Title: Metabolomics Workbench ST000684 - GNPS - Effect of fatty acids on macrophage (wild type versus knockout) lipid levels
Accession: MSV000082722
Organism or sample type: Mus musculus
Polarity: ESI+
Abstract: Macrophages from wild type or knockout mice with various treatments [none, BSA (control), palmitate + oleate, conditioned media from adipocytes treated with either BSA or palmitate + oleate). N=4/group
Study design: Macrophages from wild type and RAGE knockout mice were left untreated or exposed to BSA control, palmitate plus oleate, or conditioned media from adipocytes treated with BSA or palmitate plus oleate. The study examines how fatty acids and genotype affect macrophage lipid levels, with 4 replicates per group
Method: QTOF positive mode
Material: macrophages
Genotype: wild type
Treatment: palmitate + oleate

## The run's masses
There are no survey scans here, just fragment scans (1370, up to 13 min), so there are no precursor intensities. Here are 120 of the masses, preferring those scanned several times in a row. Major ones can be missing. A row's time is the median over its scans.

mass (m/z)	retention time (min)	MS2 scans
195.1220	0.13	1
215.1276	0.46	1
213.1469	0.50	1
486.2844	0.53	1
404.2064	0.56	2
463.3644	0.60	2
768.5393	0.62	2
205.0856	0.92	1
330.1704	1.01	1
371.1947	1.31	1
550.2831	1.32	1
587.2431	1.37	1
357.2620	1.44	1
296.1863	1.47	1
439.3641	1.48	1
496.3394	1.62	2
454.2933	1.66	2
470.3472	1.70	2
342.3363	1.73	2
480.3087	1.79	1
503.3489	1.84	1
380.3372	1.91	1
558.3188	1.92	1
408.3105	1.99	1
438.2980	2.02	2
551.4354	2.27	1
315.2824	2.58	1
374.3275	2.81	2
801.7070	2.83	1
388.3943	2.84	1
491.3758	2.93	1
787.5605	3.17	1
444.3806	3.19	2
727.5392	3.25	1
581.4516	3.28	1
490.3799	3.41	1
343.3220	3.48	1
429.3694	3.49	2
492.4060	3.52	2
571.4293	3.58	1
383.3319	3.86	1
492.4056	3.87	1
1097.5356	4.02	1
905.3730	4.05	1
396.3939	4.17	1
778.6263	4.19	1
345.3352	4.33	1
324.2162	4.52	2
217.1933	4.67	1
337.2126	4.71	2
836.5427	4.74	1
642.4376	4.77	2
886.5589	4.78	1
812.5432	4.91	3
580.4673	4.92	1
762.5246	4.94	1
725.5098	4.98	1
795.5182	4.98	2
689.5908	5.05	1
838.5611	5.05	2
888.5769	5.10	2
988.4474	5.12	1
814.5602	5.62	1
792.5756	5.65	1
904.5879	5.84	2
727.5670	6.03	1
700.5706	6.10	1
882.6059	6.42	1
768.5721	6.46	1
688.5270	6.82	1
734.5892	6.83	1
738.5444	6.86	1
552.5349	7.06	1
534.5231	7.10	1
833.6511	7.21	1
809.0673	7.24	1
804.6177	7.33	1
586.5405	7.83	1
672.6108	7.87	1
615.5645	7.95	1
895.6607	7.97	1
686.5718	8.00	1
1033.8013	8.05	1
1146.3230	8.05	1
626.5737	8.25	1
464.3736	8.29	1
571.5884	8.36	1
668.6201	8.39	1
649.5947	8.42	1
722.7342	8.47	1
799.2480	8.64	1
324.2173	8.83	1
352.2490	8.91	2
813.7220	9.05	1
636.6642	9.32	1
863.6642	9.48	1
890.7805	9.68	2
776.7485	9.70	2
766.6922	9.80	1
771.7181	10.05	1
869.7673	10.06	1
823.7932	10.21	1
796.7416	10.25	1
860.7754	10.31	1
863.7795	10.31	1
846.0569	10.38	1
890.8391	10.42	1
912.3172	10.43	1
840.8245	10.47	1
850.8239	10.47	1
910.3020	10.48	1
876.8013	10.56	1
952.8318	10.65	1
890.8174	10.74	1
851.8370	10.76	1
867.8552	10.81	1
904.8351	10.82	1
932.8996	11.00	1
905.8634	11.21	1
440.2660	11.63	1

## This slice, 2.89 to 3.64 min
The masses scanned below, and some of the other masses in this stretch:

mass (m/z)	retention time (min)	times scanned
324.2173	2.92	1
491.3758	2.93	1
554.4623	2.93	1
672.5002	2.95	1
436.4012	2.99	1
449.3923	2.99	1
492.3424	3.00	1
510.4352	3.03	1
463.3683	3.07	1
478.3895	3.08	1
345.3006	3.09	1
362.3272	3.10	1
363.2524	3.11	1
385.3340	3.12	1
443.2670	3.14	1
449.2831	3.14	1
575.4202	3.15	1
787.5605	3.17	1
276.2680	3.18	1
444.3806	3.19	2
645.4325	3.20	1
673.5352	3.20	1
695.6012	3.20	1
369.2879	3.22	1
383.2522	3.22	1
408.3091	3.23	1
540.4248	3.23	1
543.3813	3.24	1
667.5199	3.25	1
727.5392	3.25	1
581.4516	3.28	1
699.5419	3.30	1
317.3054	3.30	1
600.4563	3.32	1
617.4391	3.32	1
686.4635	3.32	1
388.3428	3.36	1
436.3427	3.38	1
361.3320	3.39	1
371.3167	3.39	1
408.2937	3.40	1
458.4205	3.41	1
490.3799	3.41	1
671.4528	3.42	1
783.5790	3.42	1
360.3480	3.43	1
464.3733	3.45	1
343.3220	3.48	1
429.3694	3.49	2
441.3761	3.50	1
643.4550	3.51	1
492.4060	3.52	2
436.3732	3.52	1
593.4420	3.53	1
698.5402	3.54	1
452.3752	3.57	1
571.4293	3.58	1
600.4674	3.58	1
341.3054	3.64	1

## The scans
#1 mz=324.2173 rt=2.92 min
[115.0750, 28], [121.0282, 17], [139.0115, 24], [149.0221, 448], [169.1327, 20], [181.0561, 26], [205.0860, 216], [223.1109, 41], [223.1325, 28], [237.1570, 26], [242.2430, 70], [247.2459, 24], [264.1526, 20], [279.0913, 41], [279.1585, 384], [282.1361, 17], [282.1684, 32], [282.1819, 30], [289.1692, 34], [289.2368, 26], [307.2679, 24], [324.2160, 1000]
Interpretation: Ion formula probably C18H30NO4+. A better scan would help confirm this.

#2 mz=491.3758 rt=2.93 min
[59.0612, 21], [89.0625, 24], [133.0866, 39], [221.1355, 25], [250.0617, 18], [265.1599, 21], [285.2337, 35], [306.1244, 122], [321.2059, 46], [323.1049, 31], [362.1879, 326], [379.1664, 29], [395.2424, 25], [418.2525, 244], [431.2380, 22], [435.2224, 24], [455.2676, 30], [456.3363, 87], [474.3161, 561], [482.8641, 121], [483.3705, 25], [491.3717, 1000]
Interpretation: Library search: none. No formula scored well. Precursor loses H2O + NH3 to 456.3363. Small ions: 133.0866 C6H13O3+.

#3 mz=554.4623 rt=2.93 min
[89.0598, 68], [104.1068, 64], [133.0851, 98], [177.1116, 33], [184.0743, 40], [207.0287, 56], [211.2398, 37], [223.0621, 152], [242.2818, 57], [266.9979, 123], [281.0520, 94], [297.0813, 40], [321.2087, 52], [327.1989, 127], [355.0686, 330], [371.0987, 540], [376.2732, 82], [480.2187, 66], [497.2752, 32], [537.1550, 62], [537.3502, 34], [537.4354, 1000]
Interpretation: Reads as siloxane background ion.

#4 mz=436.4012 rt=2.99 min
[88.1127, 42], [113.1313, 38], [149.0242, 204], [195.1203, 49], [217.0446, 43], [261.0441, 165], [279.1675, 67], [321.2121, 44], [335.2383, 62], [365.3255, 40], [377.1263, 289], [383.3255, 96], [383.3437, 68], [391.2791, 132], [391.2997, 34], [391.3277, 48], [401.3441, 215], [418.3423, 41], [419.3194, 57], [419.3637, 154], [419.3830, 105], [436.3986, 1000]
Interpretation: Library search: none. No formula scored well. Small ions: 113.1313 C8H17+, 88.1127 C5H14N+.

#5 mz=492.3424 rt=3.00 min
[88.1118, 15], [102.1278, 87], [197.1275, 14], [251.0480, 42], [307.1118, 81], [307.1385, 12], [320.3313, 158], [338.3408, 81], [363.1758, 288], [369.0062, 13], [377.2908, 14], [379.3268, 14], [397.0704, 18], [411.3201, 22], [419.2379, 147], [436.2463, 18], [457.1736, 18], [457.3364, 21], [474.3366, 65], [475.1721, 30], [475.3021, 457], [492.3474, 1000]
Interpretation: Ion formula probably C25H51NO6P+. A better scan would help confirm this.

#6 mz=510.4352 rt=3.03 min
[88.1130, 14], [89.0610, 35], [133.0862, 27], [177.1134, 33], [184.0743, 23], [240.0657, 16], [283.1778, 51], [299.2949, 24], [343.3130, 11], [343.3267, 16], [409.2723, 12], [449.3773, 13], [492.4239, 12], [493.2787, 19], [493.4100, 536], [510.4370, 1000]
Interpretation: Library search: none. Ranked ion formulas (unconfirmed): C31H60NO2S+, score 0.24. Precursor loses NH3 to 493.4100. Small ions: 133.0862 C6H13O3+.

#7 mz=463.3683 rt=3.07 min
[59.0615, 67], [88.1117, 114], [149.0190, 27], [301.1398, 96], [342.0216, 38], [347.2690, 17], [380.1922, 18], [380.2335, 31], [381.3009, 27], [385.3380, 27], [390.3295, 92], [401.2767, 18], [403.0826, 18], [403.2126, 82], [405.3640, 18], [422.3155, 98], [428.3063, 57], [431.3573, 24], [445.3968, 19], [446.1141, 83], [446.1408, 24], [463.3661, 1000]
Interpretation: Ion formula probably C31H47N2O+.

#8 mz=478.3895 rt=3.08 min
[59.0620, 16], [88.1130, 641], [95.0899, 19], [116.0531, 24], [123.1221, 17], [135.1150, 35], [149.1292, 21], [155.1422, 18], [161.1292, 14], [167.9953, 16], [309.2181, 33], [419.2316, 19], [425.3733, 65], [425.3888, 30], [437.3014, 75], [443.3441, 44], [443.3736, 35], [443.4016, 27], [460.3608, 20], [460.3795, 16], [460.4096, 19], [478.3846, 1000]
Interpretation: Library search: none. Ranked ion formulas (unconfirmed): C29H52NO4+, score 0.72. Small ions: 88.1130 C5H14N+.

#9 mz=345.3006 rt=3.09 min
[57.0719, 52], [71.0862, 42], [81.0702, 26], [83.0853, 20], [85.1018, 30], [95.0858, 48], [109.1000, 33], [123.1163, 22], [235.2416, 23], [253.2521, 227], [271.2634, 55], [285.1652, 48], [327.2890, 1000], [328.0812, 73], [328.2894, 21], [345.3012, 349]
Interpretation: Ion formula C20H41O4+; adduct and structure open.
Peak formulas, by exact mass:
71.0862: C5H11+
95.0858: C7H11+
253.2521: C17H33O+ loss of C3H8O3
271.2634: C17H35O2+ loss of C3H6O2
327.2890: C20H39O3+ loss of H2O
345.3012: C20H41O4+ (precursor)

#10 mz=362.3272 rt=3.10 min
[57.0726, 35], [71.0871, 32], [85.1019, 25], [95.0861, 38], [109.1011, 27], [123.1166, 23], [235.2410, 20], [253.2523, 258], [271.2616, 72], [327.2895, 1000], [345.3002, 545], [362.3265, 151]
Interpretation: Likely the lipid MG 17:0 (C20H40O4, [M+NH4]+).
Peak formulas, by exact mass:
253.2523: C17H33O+
271.2616: C17H35O2+ loss of C3H9NO2
327.2895: C20H39O3+ loss of H2O + NH3
345.3002: C20H41O4+ loss of NH3
362.3265: C20H44NO4+ (precursor)

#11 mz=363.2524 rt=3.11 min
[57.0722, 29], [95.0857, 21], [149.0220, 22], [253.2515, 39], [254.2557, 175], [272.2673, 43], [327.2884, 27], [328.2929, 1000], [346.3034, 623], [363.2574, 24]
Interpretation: Ion formula probably C22H35O4+. Much of the strong signal is not assigned to this ion.

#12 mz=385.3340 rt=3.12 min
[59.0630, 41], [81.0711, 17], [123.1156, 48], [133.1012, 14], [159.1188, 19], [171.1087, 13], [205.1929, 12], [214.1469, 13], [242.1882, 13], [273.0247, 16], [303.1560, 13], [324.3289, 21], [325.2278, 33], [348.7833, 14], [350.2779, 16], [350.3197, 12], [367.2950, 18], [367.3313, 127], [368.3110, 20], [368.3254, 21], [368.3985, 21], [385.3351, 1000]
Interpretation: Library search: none. No formula scored well. Small ions: 133.1012 C10H13+.

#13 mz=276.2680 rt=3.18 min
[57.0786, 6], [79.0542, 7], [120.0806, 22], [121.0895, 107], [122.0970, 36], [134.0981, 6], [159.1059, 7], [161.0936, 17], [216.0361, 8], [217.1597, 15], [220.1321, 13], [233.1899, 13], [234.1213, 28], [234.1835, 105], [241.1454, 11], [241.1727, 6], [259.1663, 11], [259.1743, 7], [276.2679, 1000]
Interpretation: Ion formula probably C19H34N+.

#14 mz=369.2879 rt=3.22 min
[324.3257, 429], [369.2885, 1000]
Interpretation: Ion formula probably C20H43NaO2P+. Another ion of the same compound would help confirm this.

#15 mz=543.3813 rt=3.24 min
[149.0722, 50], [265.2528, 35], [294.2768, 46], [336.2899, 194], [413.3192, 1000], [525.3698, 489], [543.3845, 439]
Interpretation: Likely formula C29H54N2O5S ([M+H]+, ion C29H55N2O5S+).
Possible structures for C29H54N2O5S [M+H]+ (probability):
CCCCCCCCC=CCCCCCCCC(=O)SCCNC(=O)CCNC(=O)C(O)C(C)(C)CO (in silico), p=17%
something else, p=83%
Peak formulas, by exact mass:
336.2899: C21H38NO2+
413.3192: C23H45N2O2S+
525.3698: C29H53N2O4S+ loss of H2O
543.3845: C29H55N2O5S+ (precursor)

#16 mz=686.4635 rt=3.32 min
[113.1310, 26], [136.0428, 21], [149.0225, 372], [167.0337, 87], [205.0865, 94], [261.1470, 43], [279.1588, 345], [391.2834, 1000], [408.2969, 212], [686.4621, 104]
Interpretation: Ion formula probably C40H64NO8+. Another ion of the same compound would help confirm this.
Peak formulas, by exact mass:
149.0225: C8H5O3+
167.0337: C8H7O4+
205.0865: C12H13O3+
261.1470: C16H21O3+
279.1588: C16H23O4+
391.2834: C24H39O4+
408.2969: C20H42NO7+
686.4621: C40H64NO8+ (precursor)

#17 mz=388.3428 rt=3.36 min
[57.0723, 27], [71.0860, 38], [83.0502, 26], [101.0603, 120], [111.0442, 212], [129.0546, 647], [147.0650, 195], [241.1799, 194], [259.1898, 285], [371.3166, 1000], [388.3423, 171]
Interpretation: Ion formula C22H46NO4+; adduct and structure open.
Peak formulas, by exact mass:
101.0603: C5H9O2+
111.0442: C6H7O2+
129.0546: C6H9O3+
147.0650: C6H11O4+
259.1898: C14H27O4+
371.3166: C22H43O4+ loss of NH3
388.3423: C22H46NO4+ (precursor)

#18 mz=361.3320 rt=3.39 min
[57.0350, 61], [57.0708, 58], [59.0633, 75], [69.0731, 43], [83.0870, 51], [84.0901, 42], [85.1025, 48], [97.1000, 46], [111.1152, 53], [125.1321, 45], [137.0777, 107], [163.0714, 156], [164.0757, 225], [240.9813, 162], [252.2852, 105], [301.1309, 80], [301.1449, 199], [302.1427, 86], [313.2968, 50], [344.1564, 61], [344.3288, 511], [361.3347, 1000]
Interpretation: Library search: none. No formula scored well. Small ions: 125.1321 C9H17+, 97.1000 C7H13+, 57.0708 C4H9+.

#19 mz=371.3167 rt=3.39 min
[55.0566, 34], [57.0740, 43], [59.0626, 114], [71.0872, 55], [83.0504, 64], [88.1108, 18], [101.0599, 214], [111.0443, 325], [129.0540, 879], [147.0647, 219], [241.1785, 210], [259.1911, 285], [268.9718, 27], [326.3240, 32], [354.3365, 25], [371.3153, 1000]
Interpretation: Ion formula C22H43O4+; adduct and structure open.
Peak formulas, by exact mass:
101.0599: C5H9O2+
111.0443: C6H7O2+
129.0540: C6H9O3+
147.0647: C6H11O4+
241.1785: C14H25O3+
259.1911: C14H27O4+
371.3153: C22H43O4+ (precursor)

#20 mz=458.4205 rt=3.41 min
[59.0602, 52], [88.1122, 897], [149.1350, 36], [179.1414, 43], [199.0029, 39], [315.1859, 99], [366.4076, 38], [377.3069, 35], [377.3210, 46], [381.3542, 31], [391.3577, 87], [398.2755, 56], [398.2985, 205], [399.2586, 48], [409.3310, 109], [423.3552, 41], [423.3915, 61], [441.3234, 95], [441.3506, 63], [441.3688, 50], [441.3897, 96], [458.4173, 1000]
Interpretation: Ion formula probably C27H56NO4+.
Peak formulas, by exact mass:
88.1122: C5H14N+
366.4076: C25H52N+ loss of C2H4O4
391.3577: C26H47O2+
458.4173: C27H56NO4+ (precursor)

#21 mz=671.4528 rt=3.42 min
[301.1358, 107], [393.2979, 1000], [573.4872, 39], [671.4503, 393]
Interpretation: Ion formula probably C38H64NaO8+.

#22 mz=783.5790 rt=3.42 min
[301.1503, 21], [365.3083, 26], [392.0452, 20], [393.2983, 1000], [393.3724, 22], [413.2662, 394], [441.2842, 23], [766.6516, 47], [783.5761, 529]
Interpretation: Likely formula C46H80O8 ([M+Na]+, ion C46H80NaO8+).
Possible structures for C46H80O8 [M+Na]+ (probability):
CC(CCC(=O)O)C1CCC2C3C(O)CC4CC(OC(=O)CCCCCCCCCCCCCCCCCCCCC(=O)O)CCC4(C)C3CC(O)C12C (in silico), p=13%
something else, p=87%

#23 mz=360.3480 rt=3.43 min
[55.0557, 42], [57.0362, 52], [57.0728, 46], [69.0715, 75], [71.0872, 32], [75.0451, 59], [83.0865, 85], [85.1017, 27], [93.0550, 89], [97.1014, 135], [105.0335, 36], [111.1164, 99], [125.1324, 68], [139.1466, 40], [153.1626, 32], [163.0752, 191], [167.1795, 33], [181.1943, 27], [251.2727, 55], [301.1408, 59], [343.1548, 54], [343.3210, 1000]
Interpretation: Tentatively the lipid MG O-18:1 (C21H42O3, [M+NH4]+).
Peak formulas, by exact mass:
93.0550: C3H9O3+
97.1014: C7H13+
111.1164: C8H15+
125.1324: C9H17+
251.2727: C18H35+
343.3210: C21H43O3+ loss of NH3

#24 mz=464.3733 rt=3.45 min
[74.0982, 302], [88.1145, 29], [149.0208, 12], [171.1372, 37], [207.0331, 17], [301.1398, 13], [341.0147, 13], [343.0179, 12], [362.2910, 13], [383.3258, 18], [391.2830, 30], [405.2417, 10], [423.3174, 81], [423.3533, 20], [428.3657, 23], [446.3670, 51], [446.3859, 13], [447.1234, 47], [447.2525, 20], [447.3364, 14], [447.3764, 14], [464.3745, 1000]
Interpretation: Ion formula probably C28H50NO4+. A better scan would help confirm this.

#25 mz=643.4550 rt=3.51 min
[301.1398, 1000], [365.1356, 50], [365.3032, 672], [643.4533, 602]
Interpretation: Ion formula probably C37H64NaO7+.
Peak formulas, by exact mass:
301.1398: C16H22NaO4+
643.4533: C37H64NaO7+ (precursor)

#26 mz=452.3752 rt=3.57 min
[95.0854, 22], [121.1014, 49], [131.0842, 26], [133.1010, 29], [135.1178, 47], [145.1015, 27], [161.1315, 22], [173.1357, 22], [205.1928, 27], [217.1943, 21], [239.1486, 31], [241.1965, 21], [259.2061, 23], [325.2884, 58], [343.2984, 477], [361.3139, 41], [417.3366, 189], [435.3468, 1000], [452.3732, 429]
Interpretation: Lipid MG 24:4 (C27H46O4, [M+NH4]+); chains and positions are not fixed.
Peak formulas, by exact mass:
121.1014: C9H13+
325.2884: C24H37+
343.2984: C24H39O+
417.3366: C27H45O3+ loss of H2O + NH3
435.3468: C27H47O4+ loss of NH3
452.3732: C27H50NO4+ (precursor)

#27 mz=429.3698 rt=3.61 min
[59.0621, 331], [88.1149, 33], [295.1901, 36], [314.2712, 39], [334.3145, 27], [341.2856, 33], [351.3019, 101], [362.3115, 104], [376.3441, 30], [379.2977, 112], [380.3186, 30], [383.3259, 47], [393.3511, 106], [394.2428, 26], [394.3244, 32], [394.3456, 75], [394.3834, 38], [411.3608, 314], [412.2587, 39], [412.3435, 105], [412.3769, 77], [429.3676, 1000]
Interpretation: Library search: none. No formula scored well. Precursor loses NH3 to 412.3435, H2O to 411.3608, C2H6O to 383.3259.

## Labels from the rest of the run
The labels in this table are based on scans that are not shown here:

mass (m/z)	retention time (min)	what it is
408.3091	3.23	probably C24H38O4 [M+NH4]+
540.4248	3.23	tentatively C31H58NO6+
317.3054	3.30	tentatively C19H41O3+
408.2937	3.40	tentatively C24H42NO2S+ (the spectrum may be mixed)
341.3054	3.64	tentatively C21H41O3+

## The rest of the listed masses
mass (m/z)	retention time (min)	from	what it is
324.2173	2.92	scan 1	tentatively C18H30NO4+
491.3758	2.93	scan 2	no label
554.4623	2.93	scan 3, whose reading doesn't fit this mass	no label
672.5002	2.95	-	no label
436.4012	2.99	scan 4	no label
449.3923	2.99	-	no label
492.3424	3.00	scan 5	tentatively C25H51NO6P+
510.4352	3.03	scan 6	no label
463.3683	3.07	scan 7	tentatively C31H47N2O+
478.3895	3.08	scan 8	no label
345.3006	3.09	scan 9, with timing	probably [M+H]+ of the molecule that gives 362.3272 (likely MG 17:0)
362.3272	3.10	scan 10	likely MG 17:0, C20H40O4 [M+NH4]+
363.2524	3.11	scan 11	tentatively C22H35O4+ (the spectrum may be mixed)
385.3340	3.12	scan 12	no label
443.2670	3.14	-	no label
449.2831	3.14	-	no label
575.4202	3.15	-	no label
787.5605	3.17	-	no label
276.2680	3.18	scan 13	tentatively C19H34N+
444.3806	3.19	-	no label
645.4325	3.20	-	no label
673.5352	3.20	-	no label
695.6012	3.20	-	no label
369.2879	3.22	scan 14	tentatively C20H43NaO2P+
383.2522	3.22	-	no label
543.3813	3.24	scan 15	probably C29H54N2O5S [M+H]+
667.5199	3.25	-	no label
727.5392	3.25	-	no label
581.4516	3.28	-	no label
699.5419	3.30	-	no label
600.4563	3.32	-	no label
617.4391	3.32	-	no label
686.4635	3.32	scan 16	tentatively C40H64NO8+
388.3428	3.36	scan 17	C22H46NO4+
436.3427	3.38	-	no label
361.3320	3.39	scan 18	no label
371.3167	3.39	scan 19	C22H43O4+
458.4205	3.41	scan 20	tentatively C27H56NO4+
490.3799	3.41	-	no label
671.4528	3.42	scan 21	tentatively C38H64NaO8+
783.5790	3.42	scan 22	probably C46H80O8 [M+Na]+
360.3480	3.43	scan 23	tentatively MG O-18:1, C21H42O3 [M+NH4]+
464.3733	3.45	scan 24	tentatively C28H50NO4+
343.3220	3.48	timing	probably [M+H]+ of the molecule that gives 360.3480 (tentatively MG O-18:1)
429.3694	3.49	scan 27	no label
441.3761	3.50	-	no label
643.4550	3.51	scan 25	tentatively C37H64NaO7+
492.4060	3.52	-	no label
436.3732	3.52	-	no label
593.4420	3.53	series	likely a PEG-type polymer or detergent, one of a series with steps of C2H4O
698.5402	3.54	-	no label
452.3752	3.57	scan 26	MG 24:4, C27H46O4 [M+NH4]+
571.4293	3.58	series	likely a PEG-type polymer or detergent, one of a series with steps of C2H4O
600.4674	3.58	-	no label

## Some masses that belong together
- At 3.10 min, 2 masses probably come from one molecule, likely MG 17:0 (C20H40O4): 362.3272 [M+NH4]+ and 345.3006 [M+H]+.
- At 3.43 min, 2 masses probably come from one molecule, tentatively MG O-18:1 (C21H42O3): 360.3480 [M+NH4]+ and 343.3220 [M+H]+.